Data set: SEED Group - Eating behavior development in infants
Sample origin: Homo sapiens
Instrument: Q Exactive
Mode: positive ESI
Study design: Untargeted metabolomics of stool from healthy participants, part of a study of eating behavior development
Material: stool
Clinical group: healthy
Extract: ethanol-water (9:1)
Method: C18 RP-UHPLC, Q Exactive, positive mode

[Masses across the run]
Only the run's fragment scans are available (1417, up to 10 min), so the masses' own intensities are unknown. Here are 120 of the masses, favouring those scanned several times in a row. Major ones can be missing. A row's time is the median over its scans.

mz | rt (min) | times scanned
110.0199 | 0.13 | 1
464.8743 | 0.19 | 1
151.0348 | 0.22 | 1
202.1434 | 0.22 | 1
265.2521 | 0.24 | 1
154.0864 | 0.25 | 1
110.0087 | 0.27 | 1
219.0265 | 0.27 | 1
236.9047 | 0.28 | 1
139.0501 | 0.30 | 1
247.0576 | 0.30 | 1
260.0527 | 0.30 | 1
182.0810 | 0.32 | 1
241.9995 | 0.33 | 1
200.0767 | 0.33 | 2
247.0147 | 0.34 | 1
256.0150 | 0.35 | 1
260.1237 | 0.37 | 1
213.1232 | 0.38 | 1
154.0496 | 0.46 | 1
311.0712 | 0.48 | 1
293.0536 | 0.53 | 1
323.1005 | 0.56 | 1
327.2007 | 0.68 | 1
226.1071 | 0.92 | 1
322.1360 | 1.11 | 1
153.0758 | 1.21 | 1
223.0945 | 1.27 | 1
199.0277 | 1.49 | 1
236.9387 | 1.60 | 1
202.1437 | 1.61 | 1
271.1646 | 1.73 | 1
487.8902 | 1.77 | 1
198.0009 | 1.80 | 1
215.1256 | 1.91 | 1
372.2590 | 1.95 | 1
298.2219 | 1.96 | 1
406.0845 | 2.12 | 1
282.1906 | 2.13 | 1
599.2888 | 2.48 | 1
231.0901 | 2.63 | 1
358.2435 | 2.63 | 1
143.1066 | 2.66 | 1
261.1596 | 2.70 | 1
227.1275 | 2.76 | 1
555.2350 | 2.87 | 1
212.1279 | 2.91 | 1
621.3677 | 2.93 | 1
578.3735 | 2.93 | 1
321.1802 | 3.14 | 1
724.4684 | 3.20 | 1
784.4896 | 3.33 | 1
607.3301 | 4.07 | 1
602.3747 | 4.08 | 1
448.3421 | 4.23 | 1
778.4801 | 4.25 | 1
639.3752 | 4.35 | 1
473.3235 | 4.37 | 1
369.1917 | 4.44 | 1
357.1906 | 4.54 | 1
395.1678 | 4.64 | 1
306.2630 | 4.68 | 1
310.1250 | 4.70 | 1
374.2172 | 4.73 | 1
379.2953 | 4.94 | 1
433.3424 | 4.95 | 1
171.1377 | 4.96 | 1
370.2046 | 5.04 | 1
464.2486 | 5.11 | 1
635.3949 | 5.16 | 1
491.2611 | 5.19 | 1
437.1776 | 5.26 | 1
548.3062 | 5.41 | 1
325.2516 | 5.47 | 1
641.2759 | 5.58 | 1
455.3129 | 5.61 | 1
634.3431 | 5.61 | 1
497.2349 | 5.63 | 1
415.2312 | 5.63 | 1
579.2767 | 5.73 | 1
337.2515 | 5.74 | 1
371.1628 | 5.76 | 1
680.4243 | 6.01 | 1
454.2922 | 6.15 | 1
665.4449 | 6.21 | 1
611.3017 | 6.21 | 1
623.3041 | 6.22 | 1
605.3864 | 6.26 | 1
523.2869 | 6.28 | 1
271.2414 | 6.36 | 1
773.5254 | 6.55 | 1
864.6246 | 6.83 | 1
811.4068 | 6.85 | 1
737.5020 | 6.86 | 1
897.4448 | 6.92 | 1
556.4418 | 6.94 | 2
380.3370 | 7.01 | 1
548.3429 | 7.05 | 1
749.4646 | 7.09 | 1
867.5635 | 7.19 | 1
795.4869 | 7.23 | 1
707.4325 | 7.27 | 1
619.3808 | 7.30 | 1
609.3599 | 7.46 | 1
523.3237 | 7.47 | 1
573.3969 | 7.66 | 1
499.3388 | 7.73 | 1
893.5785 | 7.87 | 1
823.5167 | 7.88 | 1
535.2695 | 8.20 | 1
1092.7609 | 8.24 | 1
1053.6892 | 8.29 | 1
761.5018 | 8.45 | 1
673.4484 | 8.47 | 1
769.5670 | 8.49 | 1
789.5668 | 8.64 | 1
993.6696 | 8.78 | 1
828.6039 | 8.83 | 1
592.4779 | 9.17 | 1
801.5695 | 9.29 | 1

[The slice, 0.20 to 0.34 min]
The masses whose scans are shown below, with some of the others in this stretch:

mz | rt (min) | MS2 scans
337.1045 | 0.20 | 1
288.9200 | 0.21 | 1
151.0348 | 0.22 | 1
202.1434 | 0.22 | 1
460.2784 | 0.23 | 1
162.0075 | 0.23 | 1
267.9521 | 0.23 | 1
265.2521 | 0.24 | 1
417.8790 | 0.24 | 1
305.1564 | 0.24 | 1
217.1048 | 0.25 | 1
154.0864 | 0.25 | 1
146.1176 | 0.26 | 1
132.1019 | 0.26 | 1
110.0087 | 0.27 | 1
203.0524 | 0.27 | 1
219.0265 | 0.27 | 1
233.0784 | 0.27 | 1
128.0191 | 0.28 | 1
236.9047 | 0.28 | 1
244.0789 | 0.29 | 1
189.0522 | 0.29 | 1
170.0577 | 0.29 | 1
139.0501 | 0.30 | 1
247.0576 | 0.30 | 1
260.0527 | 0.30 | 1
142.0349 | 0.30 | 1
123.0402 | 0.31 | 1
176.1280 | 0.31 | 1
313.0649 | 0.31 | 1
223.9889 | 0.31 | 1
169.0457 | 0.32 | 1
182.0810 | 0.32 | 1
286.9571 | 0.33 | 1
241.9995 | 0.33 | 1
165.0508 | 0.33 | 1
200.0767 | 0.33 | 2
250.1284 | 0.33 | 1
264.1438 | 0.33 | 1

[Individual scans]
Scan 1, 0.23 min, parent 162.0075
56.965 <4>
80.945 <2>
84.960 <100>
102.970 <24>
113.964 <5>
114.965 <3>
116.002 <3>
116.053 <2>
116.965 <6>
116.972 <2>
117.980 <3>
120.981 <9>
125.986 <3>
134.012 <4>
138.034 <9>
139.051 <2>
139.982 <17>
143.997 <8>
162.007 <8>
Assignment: Likely metal adduct ion. Confidence 0.64.

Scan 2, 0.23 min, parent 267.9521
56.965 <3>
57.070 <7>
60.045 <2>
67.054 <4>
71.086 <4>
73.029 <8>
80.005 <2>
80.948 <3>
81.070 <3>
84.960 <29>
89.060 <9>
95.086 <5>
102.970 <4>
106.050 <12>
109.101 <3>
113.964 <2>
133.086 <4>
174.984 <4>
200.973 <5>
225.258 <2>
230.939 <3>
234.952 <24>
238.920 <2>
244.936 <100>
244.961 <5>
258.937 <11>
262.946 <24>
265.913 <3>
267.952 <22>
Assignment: Likely inorganic or metal-containing ion. Confidence 0.80.

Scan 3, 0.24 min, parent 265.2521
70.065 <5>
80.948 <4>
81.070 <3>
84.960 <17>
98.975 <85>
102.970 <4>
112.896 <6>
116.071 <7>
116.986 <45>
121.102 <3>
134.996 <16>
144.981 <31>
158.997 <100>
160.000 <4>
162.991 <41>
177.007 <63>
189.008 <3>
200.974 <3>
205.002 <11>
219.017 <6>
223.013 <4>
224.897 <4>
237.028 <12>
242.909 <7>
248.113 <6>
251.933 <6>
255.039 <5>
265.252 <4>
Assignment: Ion formula C18H33O+; adduct and structure open. This scan alone may not settle the call. Much of the strong signal is not assigned to this ion.

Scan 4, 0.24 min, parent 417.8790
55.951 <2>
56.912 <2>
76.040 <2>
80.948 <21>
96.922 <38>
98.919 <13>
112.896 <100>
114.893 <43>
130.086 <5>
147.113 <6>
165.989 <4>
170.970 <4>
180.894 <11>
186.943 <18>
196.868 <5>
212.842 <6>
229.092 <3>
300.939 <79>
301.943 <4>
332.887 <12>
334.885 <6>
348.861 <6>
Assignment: Likely inorganic or metal-containing ion. Confidence 0.65.

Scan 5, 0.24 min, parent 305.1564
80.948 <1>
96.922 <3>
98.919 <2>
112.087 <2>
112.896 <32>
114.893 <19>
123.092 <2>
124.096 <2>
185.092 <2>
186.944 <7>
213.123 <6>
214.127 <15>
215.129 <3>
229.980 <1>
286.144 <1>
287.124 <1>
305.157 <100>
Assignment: Ion formula probably C12H26NaO7+. This ion alone may not settle the call.

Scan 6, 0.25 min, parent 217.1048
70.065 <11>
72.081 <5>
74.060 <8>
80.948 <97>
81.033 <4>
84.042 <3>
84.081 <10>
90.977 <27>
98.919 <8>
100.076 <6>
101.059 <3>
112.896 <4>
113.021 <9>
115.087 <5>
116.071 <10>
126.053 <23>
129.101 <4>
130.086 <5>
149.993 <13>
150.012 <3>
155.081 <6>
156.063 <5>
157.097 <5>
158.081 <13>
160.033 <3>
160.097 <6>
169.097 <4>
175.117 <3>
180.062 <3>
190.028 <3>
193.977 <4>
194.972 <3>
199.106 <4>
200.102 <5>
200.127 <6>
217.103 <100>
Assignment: Likely inorganic or metal-containing ion. This scan alone may not settle the call. Confidence 0.78.

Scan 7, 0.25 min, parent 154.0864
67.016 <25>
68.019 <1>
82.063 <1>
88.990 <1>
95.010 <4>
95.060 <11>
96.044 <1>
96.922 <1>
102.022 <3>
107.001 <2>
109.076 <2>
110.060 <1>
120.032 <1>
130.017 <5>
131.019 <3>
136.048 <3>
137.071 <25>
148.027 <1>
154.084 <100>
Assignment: Fragments with one fitting formula: 109.076 C6H9N2+, 95.060 C5H7N2+.

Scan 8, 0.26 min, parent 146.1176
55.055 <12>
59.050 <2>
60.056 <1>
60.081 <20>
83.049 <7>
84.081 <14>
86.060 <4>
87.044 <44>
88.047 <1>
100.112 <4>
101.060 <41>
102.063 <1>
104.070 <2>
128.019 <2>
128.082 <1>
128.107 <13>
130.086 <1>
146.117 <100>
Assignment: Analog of C2:0 N-Acyl 5-aminovaleric acid (CC(=O)NCCCCC(=O)O); mass difference -13.9793, +H2 -O. Likely C7H15NO2, observed as [M+H]+. The link is tentative.
Peak formulas, by exact mass:
  146.117: precursor
  128.107: C7H14NO+ (loss of H2O)
  104.070: C4H10NO2+ (loss of C3H6)
  101.060: C5H9O2+ (loss of C2H7N)
  100.112: C6H14N+ (loss of CH2O2)
  87.044: C4H7O2+ (loss of C3H9N)
  86.060: C4H8NO+ (loss of C3H8O)
  83.049: C5H7O+
  60.081: C3H10N+ (loss of C4H6O2)
  59.050: C3H7O+ (loss of C4H9NO)
  55.055: C4H7+ (loss of C3H9NO2)

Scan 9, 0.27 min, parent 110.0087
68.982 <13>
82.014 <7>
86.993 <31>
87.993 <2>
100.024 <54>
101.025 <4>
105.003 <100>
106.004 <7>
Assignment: Probably not a sample metabolite as such: magnesium adduct ion, MgC3H4NO2+. Confidence 0.96.

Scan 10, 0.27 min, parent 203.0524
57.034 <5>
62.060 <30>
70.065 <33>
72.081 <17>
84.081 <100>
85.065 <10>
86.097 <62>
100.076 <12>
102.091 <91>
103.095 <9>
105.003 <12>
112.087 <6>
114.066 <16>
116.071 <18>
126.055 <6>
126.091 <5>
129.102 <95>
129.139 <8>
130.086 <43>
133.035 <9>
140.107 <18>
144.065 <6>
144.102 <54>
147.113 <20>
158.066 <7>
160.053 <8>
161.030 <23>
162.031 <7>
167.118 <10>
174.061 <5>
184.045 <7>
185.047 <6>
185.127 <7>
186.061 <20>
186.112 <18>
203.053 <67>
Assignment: Fragments with one fitting formula: 126.055 C6H8NO2+, 57.034 C3H5O+.

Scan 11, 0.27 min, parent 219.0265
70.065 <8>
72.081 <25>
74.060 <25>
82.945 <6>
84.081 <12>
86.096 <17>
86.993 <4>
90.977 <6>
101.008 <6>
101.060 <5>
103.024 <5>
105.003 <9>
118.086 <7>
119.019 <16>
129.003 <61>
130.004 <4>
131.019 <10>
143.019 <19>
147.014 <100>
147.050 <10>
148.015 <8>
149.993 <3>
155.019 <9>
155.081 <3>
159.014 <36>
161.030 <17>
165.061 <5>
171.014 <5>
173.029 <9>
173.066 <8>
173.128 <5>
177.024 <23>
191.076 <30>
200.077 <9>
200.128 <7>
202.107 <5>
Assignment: Fragments with one fitting formula: 74.060 C3H8NO+, 70.065 C4H8N+.

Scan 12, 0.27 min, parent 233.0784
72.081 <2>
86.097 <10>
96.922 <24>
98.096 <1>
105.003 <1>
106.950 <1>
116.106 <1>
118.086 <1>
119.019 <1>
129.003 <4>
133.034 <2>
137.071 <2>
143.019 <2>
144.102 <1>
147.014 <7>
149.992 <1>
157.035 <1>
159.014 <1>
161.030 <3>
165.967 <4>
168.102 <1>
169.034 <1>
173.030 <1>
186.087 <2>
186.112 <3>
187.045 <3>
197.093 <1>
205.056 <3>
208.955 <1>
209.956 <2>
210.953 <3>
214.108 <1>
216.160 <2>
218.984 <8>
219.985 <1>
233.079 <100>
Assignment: Fragments with one fitting formula: 118.086 C5H12NO2+, 86.097 C5H12N+, 72.081 C4H10N+.

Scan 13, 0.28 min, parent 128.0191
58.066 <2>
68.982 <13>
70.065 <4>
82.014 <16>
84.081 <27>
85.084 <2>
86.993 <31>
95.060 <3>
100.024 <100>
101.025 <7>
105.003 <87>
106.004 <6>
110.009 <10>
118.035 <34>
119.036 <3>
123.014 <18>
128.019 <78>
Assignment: Probably not a sample metabolite as such: magnesium adduct ion, MgC3H6NO3+. Confidence 0.73.

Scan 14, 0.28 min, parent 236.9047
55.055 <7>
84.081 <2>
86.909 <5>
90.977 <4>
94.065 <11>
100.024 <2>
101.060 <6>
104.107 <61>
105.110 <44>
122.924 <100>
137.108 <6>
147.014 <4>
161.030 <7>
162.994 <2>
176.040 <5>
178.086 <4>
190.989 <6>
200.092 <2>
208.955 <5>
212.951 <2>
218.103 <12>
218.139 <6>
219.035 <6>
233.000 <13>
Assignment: No annotation.

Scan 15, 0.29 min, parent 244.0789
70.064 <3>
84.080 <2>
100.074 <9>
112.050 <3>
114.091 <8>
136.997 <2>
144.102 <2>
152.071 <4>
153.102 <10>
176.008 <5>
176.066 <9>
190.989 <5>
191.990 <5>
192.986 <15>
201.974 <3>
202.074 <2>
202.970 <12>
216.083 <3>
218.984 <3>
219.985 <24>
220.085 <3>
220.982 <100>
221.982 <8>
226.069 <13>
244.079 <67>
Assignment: Ion formula probably C8H15NNaO6+. This scan alone may not settle the call. Much of the strong signal is not assigned to this ion.

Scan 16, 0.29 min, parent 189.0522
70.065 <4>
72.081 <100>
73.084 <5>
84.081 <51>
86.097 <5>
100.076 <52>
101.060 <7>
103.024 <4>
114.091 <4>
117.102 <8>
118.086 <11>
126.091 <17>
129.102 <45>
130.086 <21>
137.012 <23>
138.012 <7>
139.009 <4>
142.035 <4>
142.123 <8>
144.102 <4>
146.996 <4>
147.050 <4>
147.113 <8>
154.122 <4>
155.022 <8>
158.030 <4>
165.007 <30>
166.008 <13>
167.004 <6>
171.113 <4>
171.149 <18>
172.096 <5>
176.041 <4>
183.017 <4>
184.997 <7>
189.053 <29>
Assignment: Fragments with one fitting formula: 84.081 C5H10N+, 72.081 C4H10N+.

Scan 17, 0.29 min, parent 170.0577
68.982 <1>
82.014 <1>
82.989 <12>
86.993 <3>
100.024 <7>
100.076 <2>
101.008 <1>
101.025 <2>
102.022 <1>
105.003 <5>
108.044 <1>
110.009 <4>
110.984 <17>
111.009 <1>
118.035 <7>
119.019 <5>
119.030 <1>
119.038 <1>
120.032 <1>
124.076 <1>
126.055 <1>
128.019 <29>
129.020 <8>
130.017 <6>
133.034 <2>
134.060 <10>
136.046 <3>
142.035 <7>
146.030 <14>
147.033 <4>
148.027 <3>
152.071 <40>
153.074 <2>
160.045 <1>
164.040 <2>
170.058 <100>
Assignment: Ion formula probably C6H13KNO2+. This ion alone may not settle the call.

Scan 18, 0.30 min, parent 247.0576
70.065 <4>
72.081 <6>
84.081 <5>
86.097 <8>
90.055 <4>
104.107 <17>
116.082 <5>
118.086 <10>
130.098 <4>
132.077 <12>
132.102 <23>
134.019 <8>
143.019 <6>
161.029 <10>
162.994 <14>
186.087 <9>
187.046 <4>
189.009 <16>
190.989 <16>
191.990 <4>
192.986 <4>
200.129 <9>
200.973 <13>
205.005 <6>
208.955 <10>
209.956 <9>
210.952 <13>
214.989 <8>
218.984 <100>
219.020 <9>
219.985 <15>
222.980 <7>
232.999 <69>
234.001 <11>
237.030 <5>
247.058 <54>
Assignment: Fragments with one fitting formula: 118.086 C5H12NO2+, 86.097 C5H12N+, 84.081 C5H10N+, 72.081 C4H10N+.

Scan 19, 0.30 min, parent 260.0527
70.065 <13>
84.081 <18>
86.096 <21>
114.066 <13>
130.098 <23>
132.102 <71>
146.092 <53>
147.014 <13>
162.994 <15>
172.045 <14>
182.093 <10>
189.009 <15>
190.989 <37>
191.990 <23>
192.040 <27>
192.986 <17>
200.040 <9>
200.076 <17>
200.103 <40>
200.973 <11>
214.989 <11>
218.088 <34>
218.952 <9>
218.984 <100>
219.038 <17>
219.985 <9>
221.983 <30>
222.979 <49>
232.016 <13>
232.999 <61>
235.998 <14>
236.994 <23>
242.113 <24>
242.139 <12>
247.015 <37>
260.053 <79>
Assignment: Likely inorganic or metal-containing ion. This scan alone may not settle the call. Confidence 0.78.

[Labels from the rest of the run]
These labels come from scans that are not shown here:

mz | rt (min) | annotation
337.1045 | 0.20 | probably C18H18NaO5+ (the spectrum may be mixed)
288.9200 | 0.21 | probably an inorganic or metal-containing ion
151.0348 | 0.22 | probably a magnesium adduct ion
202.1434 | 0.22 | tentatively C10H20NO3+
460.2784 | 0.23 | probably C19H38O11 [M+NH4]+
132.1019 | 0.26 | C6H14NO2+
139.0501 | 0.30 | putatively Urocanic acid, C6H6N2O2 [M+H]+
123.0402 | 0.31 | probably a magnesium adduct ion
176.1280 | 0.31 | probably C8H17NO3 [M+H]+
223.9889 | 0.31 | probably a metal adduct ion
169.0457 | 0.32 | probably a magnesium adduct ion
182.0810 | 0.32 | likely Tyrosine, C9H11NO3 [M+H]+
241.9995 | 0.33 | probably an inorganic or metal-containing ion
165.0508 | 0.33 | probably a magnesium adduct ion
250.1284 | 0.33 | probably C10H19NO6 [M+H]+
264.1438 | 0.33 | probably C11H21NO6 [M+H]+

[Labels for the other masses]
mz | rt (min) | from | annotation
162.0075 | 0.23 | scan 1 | probably a metal adduct ion
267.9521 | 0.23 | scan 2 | probably an inorganic or metal-containing ion
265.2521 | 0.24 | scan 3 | probably C18H33O+ (the spectrum may be mixed)
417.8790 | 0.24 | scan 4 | probably an inorganic or metal-containing ion
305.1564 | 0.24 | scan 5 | tentatively C12H26NaO7+
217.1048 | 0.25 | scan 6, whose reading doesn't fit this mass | unlabelled
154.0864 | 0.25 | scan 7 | unlabelled
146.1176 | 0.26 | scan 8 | probably C7H15NO2 [M+H]+
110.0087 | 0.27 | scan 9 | probably a magnesium adduct ion
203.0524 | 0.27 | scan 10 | unlabelled
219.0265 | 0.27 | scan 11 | unlabelled
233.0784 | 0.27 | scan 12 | unlabelled
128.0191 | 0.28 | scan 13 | probably a magnesium adduct ion
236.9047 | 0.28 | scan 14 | unlabelled
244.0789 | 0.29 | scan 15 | tentatively C8H15NNaO6+ (the spectrum may be mixed)
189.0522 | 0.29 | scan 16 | unlabelled
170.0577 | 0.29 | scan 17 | tentatively C6H13KNO2+
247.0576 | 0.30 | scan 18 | unlabelled
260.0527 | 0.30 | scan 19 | probably an inorganic or metal-containing ion
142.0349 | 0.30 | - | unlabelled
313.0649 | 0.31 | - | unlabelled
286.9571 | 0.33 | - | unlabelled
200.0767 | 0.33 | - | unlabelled